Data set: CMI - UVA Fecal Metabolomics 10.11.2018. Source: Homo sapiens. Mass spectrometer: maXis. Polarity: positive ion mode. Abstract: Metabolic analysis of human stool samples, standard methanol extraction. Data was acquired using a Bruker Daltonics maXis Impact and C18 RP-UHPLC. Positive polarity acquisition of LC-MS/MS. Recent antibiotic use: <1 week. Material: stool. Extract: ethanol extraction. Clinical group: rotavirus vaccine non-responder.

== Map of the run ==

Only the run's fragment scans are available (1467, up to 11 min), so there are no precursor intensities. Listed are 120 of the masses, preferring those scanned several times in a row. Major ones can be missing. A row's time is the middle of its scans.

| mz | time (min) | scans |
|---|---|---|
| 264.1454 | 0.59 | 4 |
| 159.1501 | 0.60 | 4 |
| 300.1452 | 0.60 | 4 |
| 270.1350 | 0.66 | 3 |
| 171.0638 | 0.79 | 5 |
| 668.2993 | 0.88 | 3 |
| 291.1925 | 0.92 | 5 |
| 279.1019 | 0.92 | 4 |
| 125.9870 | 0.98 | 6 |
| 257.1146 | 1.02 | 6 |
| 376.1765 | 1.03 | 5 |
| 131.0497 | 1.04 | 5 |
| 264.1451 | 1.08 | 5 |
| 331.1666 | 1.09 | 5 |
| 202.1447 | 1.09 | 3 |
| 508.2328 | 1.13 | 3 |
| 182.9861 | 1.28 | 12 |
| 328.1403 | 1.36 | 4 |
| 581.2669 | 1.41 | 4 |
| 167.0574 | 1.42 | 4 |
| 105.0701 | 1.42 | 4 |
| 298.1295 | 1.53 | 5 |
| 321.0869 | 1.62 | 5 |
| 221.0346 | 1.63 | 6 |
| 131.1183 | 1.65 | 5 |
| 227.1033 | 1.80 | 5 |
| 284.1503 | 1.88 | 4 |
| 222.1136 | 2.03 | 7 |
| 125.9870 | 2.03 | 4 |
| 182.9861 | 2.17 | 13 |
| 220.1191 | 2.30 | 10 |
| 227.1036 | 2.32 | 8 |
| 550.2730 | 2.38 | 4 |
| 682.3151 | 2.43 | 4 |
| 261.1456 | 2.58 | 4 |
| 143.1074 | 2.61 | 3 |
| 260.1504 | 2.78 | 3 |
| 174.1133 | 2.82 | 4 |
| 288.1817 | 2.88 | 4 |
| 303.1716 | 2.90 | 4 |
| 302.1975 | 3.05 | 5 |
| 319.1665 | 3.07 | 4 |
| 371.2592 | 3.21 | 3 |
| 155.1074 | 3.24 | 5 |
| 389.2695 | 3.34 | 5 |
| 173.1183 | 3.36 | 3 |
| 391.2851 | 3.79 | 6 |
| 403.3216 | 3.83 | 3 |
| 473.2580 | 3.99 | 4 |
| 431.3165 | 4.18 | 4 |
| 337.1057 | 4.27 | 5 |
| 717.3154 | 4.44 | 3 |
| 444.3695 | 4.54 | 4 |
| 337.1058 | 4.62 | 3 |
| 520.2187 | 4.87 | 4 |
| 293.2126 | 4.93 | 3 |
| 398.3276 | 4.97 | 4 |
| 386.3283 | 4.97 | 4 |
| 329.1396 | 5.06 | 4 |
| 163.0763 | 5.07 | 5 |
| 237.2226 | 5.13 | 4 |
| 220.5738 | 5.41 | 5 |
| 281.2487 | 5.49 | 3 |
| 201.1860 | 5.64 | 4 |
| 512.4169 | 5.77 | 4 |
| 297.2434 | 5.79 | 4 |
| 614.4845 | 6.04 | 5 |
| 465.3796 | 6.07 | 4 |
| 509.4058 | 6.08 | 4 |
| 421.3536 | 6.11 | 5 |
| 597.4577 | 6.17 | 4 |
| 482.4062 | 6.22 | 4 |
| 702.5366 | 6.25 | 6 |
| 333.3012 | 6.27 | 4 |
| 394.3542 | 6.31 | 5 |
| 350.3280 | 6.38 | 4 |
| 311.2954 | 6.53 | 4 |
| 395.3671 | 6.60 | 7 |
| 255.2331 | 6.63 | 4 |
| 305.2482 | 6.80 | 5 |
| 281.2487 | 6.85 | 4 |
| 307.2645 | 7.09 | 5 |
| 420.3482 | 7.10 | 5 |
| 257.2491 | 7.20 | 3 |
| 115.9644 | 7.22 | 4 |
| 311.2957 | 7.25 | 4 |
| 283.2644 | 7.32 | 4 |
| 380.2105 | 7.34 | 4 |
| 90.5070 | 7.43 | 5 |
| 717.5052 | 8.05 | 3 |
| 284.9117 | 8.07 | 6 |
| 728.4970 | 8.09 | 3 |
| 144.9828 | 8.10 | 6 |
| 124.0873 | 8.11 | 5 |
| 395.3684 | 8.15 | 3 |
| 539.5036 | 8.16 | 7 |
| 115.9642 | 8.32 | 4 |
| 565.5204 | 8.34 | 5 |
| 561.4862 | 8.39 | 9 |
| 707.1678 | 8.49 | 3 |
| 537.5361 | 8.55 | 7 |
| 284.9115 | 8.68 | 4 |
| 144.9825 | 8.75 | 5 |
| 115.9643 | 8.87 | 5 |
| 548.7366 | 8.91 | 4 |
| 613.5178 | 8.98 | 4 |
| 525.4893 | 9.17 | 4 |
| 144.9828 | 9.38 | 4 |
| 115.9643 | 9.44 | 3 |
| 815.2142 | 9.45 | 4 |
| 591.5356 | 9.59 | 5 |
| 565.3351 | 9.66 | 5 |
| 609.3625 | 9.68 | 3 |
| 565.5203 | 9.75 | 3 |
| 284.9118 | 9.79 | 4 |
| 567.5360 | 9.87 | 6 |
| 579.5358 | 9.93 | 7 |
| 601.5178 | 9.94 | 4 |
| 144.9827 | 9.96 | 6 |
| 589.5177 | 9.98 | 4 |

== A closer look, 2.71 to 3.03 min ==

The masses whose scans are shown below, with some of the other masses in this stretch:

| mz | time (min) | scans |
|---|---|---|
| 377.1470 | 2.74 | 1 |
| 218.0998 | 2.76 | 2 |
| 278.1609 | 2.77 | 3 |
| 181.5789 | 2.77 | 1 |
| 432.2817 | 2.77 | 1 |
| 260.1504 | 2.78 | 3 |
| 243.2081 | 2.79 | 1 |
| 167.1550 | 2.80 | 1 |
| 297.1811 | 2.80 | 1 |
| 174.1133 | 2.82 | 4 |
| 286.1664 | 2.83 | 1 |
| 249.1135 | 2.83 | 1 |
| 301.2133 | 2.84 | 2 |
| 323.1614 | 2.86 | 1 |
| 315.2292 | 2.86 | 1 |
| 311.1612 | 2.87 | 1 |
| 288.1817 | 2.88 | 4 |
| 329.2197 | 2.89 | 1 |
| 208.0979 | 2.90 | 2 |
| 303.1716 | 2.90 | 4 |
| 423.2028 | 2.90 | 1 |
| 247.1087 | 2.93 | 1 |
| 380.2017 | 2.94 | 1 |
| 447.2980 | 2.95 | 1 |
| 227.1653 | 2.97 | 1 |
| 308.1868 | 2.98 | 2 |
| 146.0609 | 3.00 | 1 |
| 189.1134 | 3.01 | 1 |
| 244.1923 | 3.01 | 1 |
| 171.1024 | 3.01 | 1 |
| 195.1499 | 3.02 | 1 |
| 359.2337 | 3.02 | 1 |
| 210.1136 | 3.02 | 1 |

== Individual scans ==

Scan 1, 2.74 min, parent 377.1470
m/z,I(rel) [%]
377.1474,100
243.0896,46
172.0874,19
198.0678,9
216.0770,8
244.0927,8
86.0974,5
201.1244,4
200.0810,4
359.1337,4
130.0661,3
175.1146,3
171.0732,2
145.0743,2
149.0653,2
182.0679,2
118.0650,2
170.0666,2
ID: [M+H]+ of C17H20N4O6, probably Riboflavin, Cc1cc2nc3c(=O)[nH]c(=O)nc-3n(CC(O)C(O)C(O)CO)c2cc1C. (p = 0.85). Class: Pteridines and derivatives.
Chance of each structure for C17H20N4O6 [M+H]+:
  Riboflavin, Cc1cc2nc3c(=O)[nH]c(=O)nc-3n(CC(O)C(O)C(O)CO)c2cc1C, p=85%
  something else, p=15%
Peaks:
  377.1474 precursor
  243.0896 C12H11N4O2+ (*n1c2nc(=O)[nH]c(=O)c-2nc2cc(C)c(C)cc21)
  216.0770 C11H10N3O2+
  201.1244 C9H17N2O3+
  198.0678 C11H8N3O+
  172.0874 C10H10N3+
  130.0661 C9H8N+
  118.0650 C8H8N+
  86.0974 C5H12N+

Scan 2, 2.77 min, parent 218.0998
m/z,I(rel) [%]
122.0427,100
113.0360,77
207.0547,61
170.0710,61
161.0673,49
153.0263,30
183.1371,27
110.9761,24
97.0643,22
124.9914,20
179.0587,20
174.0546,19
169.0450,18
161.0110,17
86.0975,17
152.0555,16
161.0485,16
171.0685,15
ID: Small ions: 86.0975 C5H12N+.

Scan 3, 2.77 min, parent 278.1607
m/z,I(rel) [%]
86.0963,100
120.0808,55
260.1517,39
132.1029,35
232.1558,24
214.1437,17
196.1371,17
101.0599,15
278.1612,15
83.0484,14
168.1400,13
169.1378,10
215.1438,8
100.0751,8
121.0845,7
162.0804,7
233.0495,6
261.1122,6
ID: Likely formula C12H23NO6 ([M+H]+, ion C12H24NO6+). (p = 0.78). Class: Carboxylic acids and derivatives.
Peaks:
  278.1612 precursor
  260.1517 C12H22NO5+ loss of H2O
  232.1558 C11H22NO4+ loss of CH2O2
  214.1437 C11H20NO3+ loss of CH2O2 + H2O
  132.1029 C6H14NO2+
  120.0808 C8H10N+
  101.0599 C5H9O2+
  100.0751 C5H10NO+
  86.0963 C5H12N+

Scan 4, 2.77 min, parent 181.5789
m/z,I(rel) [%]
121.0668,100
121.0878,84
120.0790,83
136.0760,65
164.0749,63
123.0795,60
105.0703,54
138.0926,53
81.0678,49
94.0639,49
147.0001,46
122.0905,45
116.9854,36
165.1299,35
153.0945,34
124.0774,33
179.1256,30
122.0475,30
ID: No confident match or formula.

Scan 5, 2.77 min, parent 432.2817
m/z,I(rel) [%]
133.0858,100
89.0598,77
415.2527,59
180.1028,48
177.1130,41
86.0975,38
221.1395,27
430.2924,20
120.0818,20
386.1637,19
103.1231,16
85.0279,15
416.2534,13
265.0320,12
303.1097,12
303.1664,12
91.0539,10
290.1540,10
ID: Ion formula probably C18H42NO10+. (p = 0.55).
Peaks:
  221.1395 C10H21O5+
  180.1028 C10H14NO2+
  177.1130 C8H17O4+
  133.0858 C6H13O3+
  120.0818 C8H10N+
  91.0539 C7H7+
  89.0598 C4H9O2+
  86.0975 C5H12N+
  85.0279 C4H5O2+

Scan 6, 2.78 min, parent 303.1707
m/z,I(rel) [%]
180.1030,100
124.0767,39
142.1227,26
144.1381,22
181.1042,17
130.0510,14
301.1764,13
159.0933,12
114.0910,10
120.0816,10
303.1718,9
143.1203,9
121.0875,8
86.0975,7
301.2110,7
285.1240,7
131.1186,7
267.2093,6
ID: Ion formula probably C17H23N2O3+. A better scan would help confirm this. (p = 0.77).
Peaks:
  303.1718 precursor
  180.1030 C10H14NO2+
  159.0933 C10H11N2+
  144.1381 C8H18NO+
  142.1227 C8H16NO+
  131.1186 C6H15N2O+
  130.0510 C5H8NO3+
  124.0767 C7H10NO+
  120.0816 C8H10N+
  114.0910 C6H12NO+
  86.0975 C5H12N+

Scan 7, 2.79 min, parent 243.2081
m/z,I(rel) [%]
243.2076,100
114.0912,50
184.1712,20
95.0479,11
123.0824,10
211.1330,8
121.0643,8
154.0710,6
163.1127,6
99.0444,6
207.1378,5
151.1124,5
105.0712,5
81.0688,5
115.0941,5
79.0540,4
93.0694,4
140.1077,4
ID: Likely formula C13H26N2O2 ([M+H]+, ion C13H27N2O2+). (p = 0.79).
Chance of each structure for C13H26N2O2 [M+H]+:
  6-acetamido-N-pentylhexanamide, CCCCCNC(=O)CCCCCNC(C)=O (in silico), p=6%
  CCCCCCC(=O)NCCCCNC(C)=O (in silico), p=6%
  something else, p=88%
Peaks:
  243.2076 precursor
  184.1712 C11H22NO+ loss of C2H5NO
  151.1124 C10H15O+
  140.1077 C8H14NO+
  121.0643 C8H9O+
  114.0912 C6H12NO+
  105.0712 C8H9+
  99.0444 C5H7O2+
  93.0694 C7H9+
  79.0540 C6H7+

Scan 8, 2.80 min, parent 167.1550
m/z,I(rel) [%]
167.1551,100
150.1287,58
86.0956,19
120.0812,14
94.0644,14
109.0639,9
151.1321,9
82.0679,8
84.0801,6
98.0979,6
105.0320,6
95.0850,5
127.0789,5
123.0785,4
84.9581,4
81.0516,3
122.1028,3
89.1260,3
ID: Composition C10H19N2+; not identified further. A better scan would help confirm this.

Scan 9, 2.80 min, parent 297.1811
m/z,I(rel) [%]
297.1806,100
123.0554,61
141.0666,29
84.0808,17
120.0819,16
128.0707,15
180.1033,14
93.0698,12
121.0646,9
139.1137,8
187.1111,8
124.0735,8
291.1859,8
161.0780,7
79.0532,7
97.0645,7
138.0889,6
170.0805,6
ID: Ion formula probably C15H25N2O4+. A better scan would help confirm this. (p = 0.76).
Peaks:
  297.1806 precursor
  180.1033 C10H14NO2+
  141.0666 C6H9N2O2+
  128.0707 C6H10NO2+
  123.0554 C6H7N2O+
  121.0646 C8H9O+
  120.0819 C8H10N+
  97.0645 C6H9O+
  93.0698 C7H9+
  84.0808 C5H10N+

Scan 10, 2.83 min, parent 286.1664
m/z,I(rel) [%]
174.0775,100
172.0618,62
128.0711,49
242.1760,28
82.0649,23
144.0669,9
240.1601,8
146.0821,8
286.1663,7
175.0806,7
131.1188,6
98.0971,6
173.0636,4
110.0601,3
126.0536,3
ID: Ion formula probably C14H24NO5+. (p = 0.83).
Peaks:
  286.1663 precursor
  242.1760 C13H24NO3+ loss of CO2
  240.1601 C13H22NO3+ loss of CH2O2
  174.0775 C7H12NO4+
  172.0618 C7H10NO4+
  146.0821 C6H12NO3+
  144.0669 C6H10NO3+
  128.0711 C6H10NO2+
  98.0971 C6H12N+
  82.0649 C5H8N+

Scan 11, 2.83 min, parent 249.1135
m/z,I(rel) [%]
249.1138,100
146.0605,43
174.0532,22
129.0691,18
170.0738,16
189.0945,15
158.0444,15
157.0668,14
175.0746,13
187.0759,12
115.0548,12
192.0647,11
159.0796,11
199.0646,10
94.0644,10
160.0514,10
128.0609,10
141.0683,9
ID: Small ions: 115.0548 C9H7+.

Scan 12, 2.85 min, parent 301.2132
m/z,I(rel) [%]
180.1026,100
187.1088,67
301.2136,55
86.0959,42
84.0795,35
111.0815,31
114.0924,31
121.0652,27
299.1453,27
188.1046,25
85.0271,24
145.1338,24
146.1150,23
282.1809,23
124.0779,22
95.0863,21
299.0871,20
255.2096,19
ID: Ion formula probably C15H29N2O4+. A better scan would help confirm this.

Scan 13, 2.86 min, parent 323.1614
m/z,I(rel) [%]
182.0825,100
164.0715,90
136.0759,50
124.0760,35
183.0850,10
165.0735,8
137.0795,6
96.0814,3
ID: Ion formula probably C16H23N2O5+. (p = 0.51).
Peaks:
  182.0825 C9H12NO3+
  164.0715 C9H10NO2+
  136.0759 C8H10NO+
  124.0760 C7H10NO+

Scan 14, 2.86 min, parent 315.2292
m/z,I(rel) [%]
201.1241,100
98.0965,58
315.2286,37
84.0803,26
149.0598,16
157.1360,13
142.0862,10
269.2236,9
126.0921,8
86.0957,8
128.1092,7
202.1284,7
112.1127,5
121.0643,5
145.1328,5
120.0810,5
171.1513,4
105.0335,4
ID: Ion formula probably C16H31N2O4+. (p = 0.77).
Peaks:
  315.2286 precursor
  269.2236 C15H29N2O2+ loss of CH2O2
  201.1241 C9H17N2O3+
  149.0598 C9H9O2+
  142.0862 C7H12NO2+
  126.0921 C7H12NO+
  121.0643 C8H9O+
  120.0810 C8H10N+
  112.1127 C7H14N+
  98.0965 C6H12N+
  84.0803 C5H10N+

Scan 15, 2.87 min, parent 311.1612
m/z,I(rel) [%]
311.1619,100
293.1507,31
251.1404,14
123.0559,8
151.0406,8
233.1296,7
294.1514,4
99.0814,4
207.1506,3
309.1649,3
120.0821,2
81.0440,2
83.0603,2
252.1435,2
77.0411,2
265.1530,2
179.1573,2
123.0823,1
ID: Composition C15H23N2O5+; not identified further. (p = 0.99).
Peaks:
  311.1619 precursor
  293.1507 C15H21N2O4+ loss of H2O
  251.1404 C13H19N2O3+ loss of C2H4O2
  233.1296 C13H17N2O2+ loss of C2H6O3
  207.1506 C12H19N2O+
  151.0406 C8H7O3+
  123.0559 C6H7N2O+
  120.0821 C8H10N+
  99.0814 C6H11O+
  83.0603 C4H7N2+

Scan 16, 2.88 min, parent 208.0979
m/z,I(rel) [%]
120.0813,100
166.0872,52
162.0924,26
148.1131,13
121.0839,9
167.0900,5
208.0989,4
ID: Putatively N-acetylphenylalanine (C11H13NO3, [M+H]+): CC(O)=NC(Cc1ccccc1)C(=O)O. Class: Organic acids and derivatives / Carboxylic acids and derivatives.
Peaks:
  208.0989 precursor
  166.0872 C9H12NO2+ loss of C2H2O
  162.0924 C10H12NO+ loss of CH2O2
  120.0813 C8H10N+ phenylalanine immonium

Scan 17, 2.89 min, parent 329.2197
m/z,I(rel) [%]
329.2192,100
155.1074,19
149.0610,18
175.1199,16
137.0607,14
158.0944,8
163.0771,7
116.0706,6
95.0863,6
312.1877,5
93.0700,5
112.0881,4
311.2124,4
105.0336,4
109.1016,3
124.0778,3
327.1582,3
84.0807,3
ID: Likely formula C15H28N4O4 ([M+H]+, ion C15H29N4O4+). (p = 0.82). Class: Carboxylic acids and derivatives.
Peaks:
  329.2192 precursor
  175.1199 C6H15N4O2+
  155.1074 C9H15O2+
  149.0610 C9H9O2+
  137.0607 C8H9O2+
  116.0706 C5H10NO2+
  112.0881 C5H10N3+
  109.1016 C8H13+
  105.0336 C7H5O+
  95.0863 C7H11+
  93.0700 C7H9+
  84.0807 C5H10N+

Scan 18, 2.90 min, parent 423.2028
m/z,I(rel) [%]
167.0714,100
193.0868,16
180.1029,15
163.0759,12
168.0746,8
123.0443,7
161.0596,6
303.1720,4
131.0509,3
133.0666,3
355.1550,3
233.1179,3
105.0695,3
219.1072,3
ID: Tentatively 5,5'-Dimethoxysecoisolariciresinol, COc1cc(CC(CO)C(CO)Cc2cc(OC)c(O)c(OC)c2)cc(OC)c1O (C22H30O8, [M+H]+). (p = 0.54). Class: Dibenzylbutane lignans.
Chance of each structure for C22H30O8 [M+H]+:
  5,5'-Dimethoxysecoisolariciresinol, COc1cc(CC(CO)C(CO)Cc2cc(OC)c(O)c(OC)c2)cc(OC)c1O, p=54%
  COc1cc(CC(O)C(O)CC(O)CCc2cc(OC)c(O)c(OC)c2)ccc1O, p=4%
  something else, p=42%
Peaks:
  193.0868 C11H13O3+
  167.0714 C9H11O3+
  163.0759 C10H11O2+
  161.0596 C10H9O2+
  123.0443 C7H7O2+

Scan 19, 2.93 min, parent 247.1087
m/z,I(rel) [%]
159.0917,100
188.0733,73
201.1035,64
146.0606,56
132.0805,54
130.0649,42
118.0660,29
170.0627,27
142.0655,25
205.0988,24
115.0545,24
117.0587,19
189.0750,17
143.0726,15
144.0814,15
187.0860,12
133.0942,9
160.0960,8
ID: N-Acetyltryptophan, C13H14N2O3, [M+H]+, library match (level 2). SMILES c12ccccc1c(CC(NC(C)=O)C(=O)O)c[nH]2. (Carboxylic acids and derivatives).
Peaks:
  205.0988 C11H13N2O2+ loss of C2H2O
  201.1035 C12H13N2O+ loss of CH2O2
  159.0917 C10H11N2+ tryptophan immonium
  146.0606 C9H8NO+
  144.0814 C10H10N+
  143.0726 C10H9N+•
  142.0655 C10H8N+
  132.0805 C9H10N+ (*Cc1c[nH]c2ccccc12)
  130.0649 C9H8N+ indolylmethyl (quinolinium)
  118.0660 C8H8N+ (*c1c[nH]c2ccccc12)
  117.0587 C8H7N+•
  115.0545 C9H7+

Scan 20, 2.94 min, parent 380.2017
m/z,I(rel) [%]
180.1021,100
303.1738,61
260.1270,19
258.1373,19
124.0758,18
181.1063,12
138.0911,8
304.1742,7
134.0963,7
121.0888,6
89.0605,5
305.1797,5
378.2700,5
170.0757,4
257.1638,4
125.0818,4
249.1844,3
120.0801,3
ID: Small ions: 134.0963 C9H12N+, 89.0605 C4H9O2+.

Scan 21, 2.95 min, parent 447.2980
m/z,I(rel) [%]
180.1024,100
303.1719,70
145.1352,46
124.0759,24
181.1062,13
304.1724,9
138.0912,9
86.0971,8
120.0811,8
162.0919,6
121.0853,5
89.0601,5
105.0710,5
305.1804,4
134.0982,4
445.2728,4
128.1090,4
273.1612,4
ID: Small ions: 120.0811 C8H10N+, 86.0971 C5H12N+.

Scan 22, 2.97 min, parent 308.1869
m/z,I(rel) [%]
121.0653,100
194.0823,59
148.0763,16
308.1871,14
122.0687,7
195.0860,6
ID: Likely formula C17H25NO4 ([M+H]+, ion C17H26NO4+). (p = 0.99). Class: Carboxylic acids and derivatives.
Chance of each structure for C17H25NO4 [M+H]+:
  CCCCCC(=O)CC(NCCc1ccc(O)cc1)C(=O)O (in silico), p=17%
  something else, p=83%
Peaks:
  308.1871 precursor
  194.0823 C10H12NO3+
  148.0763 C9H10NO+
  121.0653 C8H9O+

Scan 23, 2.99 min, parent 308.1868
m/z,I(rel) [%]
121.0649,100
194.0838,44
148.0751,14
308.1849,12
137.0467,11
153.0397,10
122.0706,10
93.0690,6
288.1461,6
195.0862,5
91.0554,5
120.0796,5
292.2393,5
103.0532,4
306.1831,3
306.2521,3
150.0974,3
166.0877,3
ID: Composition C17H26NO4+; not identified further. A better scan would help confirm this. (p = 0.95).
Peaks:
  308.1849 precursor
  121.0649 C8H9O+
  91.0554 C7H7+

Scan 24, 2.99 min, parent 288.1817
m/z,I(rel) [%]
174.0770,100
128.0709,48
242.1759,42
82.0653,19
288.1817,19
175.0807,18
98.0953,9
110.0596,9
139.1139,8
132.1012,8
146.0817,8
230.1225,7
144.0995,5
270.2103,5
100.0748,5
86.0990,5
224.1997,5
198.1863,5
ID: Likely formula C14H25NO5 ([M+H]+, ion C14H26NO5+). (p = 0.94). Class: Carboxylic acids and derivatives.
Peaks:
  288.1817 precursor
  242.1759 C13H24NO3+ loss of CH2O2
  198.1863 C12H24NO+ loss of C2H2O4
  174.0770 C7H12NO4+
  146.0817 C6H12NO3+
  128.0709 C6H10NO2+
  110.0596 C6H8NO+
  82.0653 C5H8N+

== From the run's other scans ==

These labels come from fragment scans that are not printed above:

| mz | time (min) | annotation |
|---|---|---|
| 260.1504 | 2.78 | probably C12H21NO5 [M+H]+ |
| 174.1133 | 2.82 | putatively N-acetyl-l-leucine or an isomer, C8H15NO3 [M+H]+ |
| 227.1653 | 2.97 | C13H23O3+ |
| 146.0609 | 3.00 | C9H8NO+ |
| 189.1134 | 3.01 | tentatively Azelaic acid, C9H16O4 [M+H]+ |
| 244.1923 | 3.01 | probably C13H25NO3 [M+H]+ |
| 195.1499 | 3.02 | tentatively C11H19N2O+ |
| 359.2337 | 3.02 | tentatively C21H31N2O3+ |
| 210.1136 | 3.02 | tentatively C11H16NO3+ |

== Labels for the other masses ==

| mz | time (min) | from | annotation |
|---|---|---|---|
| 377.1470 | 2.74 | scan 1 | likely Riboflavin, C17H20N4O6 [M+H]+ |
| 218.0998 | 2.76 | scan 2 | unassigned |
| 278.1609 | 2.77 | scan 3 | probably C12H23NO6 [M+H]+ |
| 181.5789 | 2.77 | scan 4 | unassigned |
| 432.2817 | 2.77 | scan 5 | tentatively C18H42NO10+ |
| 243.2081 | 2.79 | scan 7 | probably C13H26N2O2 [M+H]+ |
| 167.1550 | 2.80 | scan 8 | probably C10H19N2+ |
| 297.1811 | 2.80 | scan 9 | tentatively C15H25N2O4+ |
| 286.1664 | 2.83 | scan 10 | tentatively C14H24NO5+ |
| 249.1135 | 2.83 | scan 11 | unassigned |
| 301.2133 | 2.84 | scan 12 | tentatively C15H29N2O4+ |
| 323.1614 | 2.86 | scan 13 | tentatively C16H23N2O5+ |
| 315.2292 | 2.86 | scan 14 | tentatively C16H31N2O4+ |
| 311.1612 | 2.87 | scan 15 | C15H23N2O5+ |
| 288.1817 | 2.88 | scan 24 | probably C14H25NO5 [M+H]+ |
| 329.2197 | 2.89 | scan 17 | probably C15H28N4O4 [M+H]+ |
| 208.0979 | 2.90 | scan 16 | putatively N-acetylphenylalanine, C11H13NO3 [M+H]+ |
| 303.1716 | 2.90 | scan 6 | tentatively C17H23N2O3+ |
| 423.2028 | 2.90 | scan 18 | tentatively 5,5'-Dimethoxysecoisolariciresinol, C22H30O8 [M+H]+ |
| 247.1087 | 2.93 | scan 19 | putatively N-Acetyltryptophan, C13H14N2O3 [M+H]+ |
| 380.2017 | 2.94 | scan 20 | unassigned |
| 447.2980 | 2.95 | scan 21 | unassigned |
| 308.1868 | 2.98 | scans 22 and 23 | probably C17H25NO4 [M+H]+ |
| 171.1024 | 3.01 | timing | probably [M+H-H2O]+ of the molecule that gives 189.1134 (tentatively Azelaic acid) |

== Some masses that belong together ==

- At 3.01 min, 2 masses probably come from one molecule, tentatively Azelaic acid (C9H16O4): 189.1134 [M+H]+ and 171.1024 [M+H-H2O]+.